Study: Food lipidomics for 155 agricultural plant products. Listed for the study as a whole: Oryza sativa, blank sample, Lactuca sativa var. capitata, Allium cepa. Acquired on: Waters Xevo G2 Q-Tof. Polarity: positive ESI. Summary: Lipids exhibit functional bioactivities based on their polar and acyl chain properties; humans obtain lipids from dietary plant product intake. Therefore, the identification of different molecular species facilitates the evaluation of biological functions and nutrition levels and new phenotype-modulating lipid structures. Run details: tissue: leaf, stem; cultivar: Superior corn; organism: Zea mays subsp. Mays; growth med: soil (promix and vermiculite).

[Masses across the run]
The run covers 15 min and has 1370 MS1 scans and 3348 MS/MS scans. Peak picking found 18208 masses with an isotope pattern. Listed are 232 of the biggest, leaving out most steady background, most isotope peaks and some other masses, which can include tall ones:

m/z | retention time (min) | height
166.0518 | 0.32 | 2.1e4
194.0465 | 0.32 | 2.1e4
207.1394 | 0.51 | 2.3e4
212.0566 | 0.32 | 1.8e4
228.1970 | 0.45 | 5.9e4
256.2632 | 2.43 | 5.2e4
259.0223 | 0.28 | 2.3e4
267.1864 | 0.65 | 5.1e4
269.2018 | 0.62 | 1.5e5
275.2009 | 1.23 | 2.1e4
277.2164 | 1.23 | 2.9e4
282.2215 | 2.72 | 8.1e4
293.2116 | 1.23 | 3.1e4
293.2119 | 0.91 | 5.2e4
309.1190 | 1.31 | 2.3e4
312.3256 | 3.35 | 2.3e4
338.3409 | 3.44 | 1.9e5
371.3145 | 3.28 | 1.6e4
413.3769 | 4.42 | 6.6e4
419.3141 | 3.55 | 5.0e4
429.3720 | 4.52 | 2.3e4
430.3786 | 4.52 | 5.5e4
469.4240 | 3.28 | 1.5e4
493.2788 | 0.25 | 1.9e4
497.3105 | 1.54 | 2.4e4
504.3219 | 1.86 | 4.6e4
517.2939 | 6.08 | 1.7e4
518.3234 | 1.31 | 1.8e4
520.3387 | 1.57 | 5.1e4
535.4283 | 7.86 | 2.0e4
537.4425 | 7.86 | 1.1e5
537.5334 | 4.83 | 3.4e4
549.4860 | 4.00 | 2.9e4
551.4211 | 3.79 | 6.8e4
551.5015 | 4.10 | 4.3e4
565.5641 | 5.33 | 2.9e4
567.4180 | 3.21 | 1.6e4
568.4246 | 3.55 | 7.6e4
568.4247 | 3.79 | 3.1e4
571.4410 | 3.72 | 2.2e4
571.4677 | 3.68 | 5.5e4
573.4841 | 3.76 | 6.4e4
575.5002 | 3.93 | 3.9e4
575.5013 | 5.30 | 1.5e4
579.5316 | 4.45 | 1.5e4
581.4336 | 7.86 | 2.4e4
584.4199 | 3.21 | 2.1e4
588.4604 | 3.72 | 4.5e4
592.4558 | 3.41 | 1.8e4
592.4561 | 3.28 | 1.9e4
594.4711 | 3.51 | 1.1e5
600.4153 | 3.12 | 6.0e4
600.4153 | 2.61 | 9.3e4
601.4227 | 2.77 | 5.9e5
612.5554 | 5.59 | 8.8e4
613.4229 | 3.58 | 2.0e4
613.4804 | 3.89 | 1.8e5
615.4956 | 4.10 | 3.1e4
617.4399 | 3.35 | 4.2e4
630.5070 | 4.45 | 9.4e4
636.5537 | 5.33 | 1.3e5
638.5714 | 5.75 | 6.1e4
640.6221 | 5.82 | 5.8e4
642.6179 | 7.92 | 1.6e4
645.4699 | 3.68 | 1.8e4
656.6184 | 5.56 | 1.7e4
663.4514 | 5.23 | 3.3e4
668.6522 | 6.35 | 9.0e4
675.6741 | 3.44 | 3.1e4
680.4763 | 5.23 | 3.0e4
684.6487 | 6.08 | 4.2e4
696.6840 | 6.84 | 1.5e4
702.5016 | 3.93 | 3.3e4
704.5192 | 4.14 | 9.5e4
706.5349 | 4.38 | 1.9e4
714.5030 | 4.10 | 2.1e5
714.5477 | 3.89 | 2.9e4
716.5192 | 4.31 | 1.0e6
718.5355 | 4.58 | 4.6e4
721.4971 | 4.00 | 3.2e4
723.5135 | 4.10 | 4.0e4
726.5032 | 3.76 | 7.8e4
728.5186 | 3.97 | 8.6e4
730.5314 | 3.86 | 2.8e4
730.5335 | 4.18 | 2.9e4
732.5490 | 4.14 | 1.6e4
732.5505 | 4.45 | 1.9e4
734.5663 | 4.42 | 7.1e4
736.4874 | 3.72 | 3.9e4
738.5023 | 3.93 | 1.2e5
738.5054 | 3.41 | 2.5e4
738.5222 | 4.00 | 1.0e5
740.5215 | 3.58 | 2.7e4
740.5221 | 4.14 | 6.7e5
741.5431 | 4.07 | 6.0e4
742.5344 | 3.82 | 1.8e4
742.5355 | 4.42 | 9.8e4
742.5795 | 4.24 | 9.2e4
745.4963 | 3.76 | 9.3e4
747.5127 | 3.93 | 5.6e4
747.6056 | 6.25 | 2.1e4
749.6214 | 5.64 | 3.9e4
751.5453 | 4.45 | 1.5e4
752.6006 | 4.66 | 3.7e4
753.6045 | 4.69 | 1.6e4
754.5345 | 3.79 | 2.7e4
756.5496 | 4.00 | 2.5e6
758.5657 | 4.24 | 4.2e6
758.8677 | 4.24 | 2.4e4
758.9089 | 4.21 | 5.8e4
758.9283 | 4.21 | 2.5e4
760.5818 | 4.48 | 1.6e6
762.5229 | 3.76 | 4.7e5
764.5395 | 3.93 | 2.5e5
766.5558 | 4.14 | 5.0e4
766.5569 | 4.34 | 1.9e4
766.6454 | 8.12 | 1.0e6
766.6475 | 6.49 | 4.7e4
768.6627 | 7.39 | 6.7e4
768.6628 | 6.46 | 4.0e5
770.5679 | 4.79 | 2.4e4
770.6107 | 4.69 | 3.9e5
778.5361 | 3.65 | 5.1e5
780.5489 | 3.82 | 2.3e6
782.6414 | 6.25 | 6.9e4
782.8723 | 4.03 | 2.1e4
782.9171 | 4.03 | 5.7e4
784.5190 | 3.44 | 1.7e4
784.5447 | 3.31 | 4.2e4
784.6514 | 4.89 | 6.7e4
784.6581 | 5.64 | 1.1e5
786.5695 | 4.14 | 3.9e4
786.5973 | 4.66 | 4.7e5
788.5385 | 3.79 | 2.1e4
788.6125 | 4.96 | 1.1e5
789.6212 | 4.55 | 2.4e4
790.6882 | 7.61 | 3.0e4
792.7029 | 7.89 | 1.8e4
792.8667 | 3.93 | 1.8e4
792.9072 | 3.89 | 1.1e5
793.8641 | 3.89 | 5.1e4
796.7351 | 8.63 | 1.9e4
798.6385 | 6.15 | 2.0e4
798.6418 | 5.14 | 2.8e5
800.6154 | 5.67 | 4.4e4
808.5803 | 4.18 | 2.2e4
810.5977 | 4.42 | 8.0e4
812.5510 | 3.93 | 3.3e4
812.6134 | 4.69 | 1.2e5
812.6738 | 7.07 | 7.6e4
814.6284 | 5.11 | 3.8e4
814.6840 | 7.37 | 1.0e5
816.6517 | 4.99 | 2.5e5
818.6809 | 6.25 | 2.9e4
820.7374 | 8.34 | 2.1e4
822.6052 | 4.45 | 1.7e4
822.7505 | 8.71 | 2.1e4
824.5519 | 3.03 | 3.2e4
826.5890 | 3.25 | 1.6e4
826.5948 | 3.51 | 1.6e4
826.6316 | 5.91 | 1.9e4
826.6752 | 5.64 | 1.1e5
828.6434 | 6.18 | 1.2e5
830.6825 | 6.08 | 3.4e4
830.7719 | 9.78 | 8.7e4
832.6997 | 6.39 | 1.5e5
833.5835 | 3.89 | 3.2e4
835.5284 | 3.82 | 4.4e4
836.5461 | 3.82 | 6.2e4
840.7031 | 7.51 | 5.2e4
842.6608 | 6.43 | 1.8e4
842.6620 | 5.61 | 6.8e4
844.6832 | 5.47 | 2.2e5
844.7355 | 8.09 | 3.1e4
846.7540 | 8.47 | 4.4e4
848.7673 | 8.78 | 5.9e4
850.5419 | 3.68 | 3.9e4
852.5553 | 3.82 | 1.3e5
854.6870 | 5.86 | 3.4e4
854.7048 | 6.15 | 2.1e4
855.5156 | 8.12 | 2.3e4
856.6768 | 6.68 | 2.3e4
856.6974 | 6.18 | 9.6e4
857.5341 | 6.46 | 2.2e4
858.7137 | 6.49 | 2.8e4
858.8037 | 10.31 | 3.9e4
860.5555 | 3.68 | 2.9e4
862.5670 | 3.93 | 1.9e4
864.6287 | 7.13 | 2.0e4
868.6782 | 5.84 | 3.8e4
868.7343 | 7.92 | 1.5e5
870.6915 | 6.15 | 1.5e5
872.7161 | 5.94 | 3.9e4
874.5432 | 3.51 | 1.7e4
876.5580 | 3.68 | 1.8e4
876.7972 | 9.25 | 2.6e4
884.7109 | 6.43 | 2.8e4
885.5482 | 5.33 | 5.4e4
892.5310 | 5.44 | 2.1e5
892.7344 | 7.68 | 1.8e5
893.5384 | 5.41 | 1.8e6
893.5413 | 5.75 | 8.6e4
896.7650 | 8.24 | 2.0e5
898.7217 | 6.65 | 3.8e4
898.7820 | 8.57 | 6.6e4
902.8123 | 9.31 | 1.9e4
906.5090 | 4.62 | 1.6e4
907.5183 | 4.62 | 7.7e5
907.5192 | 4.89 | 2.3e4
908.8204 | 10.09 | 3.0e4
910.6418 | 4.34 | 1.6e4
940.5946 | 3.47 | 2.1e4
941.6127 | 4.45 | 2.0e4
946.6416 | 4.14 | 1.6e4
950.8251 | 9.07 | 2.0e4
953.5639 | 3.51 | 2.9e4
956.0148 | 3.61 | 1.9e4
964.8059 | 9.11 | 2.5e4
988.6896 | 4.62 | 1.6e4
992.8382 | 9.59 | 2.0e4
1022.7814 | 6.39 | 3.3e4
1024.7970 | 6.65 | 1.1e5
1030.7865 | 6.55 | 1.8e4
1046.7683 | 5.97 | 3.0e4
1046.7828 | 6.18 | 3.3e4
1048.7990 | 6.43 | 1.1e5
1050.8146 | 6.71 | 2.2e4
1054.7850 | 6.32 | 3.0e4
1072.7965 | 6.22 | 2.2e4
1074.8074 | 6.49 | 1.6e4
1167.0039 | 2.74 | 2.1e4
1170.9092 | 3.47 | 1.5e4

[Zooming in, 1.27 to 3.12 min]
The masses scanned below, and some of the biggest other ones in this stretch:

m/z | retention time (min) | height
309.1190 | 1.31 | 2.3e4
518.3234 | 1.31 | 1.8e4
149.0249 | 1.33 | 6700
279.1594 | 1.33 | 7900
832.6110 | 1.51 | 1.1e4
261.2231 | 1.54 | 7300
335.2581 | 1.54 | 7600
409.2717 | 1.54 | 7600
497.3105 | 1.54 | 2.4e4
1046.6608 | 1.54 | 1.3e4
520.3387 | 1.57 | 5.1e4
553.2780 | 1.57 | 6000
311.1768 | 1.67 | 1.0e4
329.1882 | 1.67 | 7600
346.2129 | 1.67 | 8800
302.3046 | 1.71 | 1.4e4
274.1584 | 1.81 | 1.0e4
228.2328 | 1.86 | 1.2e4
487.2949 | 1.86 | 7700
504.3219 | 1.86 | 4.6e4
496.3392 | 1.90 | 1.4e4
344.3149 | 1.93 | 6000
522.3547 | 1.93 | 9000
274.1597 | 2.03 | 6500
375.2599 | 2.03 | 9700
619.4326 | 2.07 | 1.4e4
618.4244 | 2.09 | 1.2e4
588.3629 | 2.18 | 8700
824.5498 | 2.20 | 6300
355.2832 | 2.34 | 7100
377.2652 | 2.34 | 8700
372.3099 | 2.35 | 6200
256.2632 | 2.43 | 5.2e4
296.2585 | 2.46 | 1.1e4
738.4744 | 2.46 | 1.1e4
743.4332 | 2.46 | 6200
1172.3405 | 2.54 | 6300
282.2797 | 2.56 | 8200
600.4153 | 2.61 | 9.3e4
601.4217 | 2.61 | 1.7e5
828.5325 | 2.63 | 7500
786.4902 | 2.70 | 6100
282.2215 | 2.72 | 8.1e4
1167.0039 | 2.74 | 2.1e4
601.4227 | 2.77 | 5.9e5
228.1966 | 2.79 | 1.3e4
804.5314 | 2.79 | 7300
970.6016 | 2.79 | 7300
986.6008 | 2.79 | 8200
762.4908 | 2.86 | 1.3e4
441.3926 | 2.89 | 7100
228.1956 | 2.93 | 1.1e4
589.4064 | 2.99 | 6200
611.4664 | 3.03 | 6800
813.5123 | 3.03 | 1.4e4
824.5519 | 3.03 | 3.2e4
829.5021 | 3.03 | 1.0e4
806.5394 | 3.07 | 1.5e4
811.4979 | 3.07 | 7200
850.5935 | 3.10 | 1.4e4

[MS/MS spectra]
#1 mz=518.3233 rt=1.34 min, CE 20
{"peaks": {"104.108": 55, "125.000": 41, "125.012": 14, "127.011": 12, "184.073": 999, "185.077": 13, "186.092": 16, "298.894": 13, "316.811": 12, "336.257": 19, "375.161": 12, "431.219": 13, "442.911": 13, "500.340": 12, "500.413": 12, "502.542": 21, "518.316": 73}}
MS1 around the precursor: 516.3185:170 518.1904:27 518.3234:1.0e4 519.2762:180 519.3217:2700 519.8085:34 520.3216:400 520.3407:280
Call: Lipid: LPC 18:3 (C26H48NO7P, [M+H]+).

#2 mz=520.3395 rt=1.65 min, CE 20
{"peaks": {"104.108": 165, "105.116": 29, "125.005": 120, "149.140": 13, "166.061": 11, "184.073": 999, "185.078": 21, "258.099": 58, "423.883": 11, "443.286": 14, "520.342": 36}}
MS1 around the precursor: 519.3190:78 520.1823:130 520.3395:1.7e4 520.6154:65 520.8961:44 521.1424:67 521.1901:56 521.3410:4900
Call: Level 3: LPC 18:2 | C26H50NO7P | [M+H]+.

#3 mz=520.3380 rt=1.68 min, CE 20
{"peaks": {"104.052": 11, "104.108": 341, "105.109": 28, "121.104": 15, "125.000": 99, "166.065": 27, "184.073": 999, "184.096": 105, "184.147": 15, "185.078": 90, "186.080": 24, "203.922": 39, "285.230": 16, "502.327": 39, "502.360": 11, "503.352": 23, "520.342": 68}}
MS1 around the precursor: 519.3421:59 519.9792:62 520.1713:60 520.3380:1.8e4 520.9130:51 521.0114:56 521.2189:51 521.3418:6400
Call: LPC 18:2, C26H50NO7P, [M+H]+; lysophosphatidylcholine by its class-specific fragments.

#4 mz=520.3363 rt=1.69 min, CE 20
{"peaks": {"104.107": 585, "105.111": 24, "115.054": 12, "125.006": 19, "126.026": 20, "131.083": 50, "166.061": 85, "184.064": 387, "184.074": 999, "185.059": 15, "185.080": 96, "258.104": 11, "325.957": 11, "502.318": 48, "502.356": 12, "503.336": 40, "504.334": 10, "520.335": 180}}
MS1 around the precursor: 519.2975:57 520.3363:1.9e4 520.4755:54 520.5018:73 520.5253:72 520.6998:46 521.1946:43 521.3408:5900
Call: lysophosphatidylcholine; LPC 18:2; C26H50NO7P; [M+H]+.

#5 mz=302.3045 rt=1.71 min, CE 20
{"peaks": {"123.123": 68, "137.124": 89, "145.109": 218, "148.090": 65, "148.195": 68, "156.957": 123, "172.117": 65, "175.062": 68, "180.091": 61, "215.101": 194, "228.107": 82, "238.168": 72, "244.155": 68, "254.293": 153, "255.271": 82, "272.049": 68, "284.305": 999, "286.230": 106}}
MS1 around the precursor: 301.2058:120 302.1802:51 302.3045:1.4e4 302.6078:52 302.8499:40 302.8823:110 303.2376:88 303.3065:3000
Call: Ion formula probably C18H40NO2+. Much of the strong signal is not assigned to this ion.

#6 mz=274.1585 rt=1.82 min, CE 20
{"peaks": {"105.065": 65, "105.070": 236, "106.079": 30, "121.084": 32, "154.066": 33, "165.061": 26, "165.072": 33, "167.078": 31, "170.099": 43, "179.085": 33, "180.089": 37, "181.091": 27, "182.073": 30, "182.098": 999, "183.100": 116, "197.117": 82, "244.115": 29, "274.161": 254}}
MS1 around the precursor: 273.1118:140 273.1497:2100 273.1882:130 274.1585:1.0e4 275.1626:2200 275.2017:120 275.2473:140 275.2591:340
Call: Ion formula probably C20H20N+. A better scan would help confirm this.

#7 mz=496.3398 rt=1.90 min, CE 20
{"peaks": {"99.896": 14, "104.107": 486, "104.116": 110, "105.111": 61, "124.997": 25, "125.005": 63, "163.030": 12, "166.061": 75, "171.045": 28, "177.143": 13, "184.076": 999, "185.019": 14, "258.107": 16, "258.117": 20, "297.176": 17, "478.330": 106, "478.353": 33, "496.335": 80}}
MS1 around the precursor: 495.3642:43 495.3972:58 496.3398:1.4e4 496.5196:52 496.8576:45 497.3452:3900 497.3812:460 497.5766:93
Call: Ion formula C24H51NO7P+; adduct and structure open. Likely class: Glycerophospholipids.

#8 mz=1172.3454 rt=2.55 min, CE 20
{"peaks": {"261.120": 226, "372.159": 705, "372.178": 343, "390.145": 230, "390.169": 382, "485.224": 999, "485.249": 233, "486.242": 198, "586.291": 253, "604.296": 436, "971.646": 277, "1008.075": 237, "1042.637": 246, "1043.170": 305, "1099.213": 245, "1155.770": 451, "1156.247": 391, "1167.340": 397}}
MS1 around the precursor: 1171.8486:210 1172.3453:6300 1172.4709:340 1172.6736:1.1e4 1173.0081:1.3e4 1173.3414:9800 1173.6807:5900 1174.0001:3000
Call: Likely multiply charged ion. This ion alone may not settle the call. The spectrum may be mixed.

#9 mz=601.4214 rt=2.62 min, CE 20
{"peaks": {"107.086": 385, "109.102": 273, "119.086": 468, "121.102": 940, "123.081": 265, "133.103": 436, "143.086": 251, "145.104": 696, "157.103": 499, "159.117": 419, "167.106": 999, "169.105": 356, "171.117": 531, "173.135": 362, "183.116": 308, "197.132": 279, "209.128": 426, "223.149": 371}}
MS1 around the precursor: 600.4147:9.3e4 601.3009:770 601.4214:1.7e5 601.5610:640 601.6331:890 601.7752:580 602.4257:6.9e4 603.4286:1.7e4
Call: Ion formula C40H57O4+; adduct and structure open. Likely class: Prenol lipids.

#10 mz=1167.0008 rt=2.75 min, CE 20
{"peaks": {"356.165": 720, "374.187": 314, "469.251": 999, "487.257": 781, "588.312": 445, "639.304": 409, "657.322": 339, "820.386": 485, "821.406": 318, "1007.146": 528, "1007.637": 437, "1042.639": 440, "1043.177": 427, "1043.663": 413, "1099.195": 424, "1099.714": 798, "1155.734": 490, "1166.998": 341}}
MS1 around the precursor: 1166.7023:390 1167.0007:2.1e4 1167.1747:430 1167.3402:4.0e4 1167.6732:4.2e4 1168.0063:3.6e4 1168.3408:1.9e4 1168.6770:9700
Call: Likely multiply charged ion. This ion alone may not settle the call. The spectrum may be mixed.

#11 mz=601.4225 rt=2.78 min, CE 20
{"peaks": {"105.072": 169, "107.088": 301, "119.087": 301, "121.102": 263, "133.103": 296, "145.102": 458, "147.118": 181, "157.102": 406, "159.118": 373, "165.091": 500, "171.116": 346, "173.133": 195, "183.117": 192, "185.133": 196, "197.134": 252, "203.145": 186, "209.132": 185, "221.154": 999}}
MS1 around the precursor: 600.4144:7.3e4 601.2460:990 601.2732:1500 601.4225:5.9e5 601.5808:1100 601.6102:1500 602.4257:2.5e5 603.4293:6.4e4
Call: Ion formula C40H57O4+; adduct and structure open. Likely class: Prenol lipids.

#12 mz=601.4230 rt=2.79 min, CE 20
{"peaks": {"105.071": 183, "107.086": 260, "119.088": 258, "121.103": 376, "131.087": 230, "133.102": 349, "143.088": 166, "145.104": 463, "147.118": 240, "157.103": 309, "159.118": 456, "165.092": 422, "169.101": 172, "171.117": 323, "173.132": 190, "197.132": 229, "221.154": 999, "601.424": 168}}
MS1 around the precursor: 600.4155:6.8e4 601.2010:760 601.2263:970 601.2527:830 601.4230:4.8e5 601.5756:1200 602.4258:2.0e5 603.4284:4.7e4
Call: Ion formula C40H57O4+; adduct and structure open. Likely class: Prenol lipids.

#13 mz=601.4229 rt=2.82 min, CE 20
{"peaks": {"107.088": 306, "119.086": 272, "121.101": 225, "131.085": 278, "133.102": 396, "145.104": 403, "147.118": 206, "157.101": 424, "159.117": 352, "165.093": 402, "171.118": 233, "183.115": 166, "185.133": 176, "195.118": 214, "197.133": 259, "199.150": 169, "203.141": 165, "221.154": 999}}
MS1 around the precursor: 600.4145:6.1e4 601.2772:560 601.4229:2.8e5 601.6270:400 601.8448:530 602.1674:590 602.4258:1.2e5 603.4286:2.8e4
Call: Ion formula C40H57O4+; adduct and structure open. Likely class: Prenol lipids.

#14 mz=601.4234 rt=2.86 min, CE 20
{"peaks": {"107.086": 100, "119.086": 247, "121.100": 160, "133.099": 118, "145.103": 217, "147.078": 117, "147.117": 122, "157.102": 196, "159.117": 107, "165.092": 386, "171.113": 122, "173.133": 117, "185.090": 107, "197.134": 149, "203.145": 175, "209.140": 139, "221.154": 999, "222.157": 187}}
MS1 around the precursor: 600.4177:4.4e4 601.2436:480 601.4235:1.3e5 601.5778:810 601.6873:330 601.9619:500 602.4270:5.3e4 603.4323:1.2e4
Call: Ion formula C40H57O4+; adduct and structure open. Likely class: Prenol lipids.

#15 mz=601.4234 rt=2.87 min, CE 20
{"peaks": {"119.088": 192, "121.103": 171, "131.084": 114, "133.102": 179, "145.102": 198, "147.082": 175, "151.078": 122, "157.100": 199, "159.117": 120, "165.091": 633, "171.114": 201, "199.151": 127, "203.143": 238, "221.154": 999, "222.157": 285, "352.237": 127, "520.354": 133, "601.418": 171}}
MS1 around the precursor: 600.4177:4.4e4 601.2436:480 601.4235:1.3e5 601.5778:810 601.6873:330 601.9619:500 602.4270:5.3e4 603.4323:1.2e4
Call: Ion formula C40H57O4+; adduct and structure open. Likely class: Prenol lipids.

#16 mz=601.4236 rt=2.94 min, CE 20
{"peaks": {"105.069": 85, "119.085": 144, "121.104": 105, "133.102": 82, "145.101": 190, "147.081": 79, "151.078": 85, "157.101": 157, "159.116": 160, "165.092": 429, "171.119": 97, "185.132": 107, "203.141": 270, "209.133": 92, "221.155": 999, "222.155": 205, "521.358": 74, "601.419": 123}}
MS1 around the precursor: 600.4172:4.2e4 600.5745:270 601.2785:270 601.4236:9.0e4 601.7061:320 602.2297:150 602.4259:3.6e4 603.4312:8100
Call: Ion formula C40H57O4+; adduct and structure open. Likely class: Prenol lipids.

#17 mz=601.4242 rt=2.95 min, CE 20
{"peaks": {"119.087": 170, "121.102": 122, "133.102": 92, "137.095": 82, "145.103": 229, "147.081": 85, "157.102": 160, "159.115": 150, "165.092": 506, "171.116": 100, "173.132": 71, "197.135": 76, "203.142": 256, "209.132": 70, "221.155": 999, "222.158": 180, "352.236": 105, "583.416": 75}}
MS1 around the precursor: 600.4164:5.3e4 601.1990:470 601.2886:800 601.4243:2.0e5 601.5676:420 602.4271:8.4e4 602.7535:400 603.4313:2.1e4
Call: Ion formula C40H57O4+; adduct and structure open. Likely class: Prenol lipids.

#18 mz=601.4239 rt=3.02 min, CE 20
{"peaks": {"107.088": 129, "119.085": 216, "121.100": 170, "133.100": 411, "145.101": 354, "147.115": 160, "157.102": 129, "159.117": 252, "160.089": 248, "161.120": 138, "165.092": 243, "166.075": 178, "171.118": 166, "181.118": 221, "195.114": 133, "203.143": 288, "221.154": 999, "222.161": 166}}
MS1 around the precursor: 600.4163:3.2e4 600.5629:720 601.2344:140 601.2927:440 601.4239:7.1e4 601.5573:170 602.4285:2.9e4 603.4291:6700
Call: Ion formula probably C40H57O4+. A better scan would help confirm this.

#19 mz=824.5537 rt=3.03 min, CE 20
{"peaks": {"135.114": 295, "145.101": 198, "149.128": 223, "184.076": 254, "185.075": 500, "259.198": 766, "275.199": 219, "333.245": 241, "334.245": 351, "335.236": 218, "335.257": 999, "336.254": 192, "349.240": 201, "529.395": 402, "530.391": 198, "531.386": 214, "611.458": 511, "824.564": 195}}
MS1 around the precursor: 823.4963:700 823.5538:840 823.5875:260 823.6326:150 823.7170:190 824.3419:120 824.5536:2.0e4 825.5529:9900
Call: Small ions: 149.128 C6H17N2O2+, 145.101 C11H13+.

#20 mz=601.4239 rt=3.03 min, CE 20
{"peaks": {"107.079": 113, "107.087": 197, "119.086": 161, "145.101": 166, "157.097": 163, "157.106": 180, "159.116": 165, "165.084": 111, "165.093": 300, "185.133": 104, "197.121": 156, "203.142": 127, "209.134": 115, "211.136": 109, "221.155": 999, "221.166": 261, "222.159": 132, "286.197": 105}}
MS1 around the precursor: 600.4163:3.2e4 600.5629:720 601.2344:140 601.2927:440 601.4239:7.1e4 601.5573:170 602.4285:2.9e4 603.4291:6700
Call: Ion formula probably C40H57O4+. A better scan would help confirm this.

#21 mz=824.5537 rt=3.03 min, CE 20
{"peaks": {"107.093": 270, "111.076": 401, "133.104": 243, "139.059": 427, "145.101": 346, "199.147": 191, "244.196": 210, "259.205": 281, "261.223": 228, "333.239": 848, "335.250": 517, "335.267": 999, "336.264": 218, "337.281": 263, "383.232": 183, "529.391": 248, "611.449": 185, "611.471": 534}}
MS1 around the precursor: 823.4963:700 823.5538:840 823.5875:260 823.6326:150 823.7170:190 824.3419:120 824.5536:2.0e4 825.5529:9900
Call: Small ions: 145.101 C11H13+.

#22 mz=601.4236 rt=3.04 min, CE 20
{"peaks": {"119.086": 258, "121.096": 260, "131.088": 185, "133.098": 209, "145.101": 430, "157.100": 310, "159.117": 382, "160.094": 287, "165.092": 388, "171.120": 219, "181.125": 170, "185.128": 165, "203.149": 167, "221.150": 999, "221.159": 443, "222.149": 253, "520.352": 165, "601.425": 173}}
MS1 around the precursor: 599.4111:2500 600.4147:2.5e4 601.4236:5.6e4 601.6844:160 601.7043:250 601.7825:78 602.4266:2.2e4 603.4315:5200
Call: Ion formula C40H57O4+; adduct and structure open. Much of the strong signal is not assigned to this ion.

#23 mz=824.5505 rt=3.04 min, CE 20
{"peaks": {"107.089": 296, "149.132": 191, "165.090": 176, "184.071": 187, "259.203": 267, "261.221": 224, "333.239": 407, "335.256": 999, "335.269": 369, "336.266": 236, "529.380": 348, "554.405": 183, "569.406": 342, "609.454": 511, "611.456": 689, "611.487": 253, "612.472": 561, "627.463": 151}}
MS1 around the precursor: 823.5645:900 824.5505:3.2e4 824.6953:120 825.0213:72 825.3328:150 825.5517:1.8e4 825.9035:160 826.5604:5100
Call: Small ions: 149.132 C11H17+.

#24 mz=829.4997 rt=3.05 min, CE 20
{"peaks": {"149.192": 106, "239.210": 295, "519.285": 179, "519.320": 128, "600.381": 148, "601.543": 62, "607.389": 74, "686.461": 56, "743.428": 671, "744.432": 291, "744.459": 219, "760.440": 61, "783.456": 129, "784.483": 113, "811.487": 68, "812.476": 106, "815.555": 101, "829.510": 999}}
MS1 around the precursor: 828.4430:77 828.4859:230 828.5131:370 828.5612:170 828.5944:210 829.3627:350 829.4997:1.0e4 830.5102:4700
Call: Losses from the precursor: NH3 to 812.476, CH3NO to 784.483.

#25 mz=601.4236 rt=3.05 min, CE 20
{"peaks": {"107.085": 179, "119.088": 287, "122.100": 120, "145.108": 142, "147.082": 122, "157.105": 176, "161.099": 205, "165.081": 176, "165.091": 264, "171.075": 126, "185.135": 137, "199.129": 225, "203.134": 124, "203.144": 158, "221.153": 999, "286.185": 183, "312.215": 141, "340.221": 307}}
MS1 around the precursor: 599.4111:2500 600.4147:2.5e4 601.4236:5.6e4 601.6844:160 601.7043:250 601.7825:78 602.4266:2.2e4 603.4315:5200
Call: Ion formula C40H57O4+; adduct and structure open. A better scan would help confirm this. Much of the strong signal is not assigned to this ion.

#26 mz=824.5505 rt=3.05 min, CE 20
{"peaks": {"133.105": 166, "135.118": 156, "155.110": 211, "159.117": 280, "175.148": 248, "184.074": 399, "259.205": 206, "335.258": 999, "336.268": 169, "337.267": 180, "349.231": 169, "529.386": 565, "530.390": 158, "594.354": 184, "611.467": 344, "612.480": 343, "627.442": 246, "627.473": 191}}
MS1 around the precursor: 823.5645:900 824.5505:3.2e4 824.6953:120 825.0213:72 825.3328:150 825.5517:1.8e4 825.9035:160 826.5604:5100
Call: Small ions: 159.117 C12H15+.

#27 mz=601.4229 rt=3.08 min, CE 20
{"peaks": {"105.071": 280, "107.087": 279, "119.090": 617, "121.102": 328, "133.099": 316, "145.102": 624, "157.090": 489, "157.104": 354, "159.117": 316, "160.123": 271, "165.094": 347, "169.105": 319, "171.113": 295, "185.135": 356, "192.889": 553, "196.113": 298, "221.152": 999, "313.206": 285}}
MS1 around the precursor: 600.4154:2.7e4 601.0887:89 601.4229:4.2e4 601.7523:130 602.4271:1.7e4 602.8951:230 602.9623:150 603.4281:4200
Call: Ion formula C40H57O4+; adduct and structure open. A better scan would help confirm this. Much of the strong signal is not assigned to this ion.

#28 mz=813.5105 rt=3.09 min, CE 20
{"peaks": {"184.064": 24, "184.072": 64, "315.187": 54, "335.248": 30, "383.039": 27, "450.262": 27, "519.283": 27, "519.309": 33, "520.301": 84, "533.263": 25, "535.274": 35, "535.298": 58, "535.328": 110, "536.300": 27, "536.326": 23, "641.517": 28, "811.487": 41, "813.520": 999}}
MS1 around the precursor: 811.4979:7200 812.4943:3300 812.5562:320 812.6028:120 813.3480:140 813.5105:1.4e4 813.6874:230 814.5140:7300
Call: Not annotated.

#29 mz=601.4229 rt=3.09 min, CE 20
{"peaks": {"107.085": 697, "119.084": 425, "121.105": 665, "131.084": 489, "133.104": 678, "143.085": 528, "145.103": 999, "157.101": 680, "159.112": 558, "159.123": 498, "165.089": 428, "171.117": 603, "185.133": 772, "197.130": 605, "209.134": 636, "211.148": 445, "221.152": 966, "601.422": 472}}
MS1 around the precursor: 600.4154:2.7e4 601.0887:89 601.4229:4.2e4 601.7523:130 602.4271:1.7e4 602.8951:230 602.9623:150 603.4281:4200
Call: Ion formula C40H57O4+; adduct and structure open. A better scan would help confirm this.

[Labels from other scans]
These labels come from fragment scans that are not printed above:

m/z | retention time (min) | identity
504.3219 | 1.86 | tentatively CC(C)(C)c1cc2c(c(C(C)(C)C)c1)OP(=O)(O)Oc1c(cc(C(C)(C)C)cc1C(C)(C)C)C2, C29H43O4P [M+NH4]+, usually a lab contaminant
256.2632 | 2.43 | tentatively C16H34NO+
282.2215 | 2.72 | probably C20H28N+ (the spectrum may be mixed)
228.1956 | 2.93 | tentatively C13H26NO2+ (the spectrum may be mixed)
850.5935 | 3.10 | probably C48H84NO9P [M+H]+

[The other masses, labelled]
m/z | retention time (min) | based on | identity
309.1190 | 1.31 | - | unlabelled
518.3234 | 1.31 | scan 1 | LPC 18:3, C26H48NO7P [M+H]+
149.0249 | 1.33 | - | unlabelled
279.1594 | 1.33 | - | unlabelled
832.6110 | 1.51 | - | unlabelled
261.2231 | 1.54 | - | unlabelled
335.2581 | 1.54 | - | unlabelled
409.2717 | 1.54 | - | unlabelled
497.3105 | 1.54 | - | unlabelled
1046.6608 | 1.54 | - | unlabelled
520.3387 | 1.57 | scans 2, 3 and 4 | LPC 18:2, C26H50NO7P [M+H]+
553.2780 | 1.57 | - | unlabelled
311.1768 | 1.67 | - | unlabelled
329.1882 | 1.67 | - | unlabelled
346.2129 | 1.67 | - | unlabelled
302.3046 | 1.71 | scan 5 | tentatively C18H40NO2+ (the spectrum may be mixed)
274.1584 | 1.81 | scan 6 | tentatively C20H20N+
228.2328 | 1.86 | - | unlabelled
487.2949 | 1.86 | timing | probably [M+H]+ of the molecule that gives 504.3219 (C29H43O4P), usually a lab contaminant
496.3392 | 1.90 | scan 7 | C24H51NO7P+
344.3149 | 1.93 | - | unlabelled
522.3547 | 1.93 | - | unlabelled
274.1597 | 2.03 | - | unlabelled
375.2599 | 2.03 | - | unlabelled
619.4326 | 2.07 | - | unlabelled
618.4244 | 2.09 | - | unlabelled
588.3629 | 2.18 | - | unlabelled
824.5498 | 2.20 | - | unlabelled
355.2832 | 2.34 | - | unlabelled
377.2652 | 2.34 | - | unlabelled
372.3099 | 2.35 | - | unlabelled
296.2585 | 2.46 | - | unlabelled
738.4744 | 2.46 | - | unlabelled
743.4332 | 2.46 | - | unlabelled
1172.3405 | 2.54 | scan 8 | probably a multiply charged ion
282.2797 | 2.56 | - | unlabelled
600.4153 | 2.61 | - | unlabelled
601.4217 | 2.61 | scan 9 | C40H57O4+
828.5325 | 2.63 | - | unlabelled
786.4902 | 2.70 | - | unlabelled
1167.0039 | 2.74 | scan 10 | probably a multiply charged ion
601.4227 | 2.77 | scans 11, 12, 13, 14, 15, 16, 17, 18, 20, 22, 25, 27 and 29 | C40H57O4+
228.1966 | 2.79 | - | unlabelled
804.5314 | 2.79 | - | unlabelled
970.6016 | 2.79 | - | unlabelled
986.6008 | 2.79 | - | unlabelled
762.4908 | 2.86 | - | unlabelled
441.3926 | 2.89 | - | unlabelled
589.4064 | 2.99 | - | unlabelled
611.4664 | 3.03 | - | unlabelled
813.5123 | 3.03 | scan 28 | unlabelled
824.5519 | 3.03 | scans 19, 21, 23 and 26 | unlabelled
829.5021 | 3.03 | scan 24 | unlabelled
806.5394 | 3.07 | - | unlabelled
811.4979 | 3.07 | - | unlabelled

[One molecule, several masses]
- At 1.86 min, 2 masses probably come from one molecule, tentatively CC(C)(C)c1cc2c(c(C(C)(C)C)c1)OP(=O)(O)Oc1c(cc(C(C)(C)C)cc1C(C)(C)C)C2 (C29H43O4P), usually a lab contaminant: 504.3219 [M+NH4]+ and 487.2949 [M+H]+.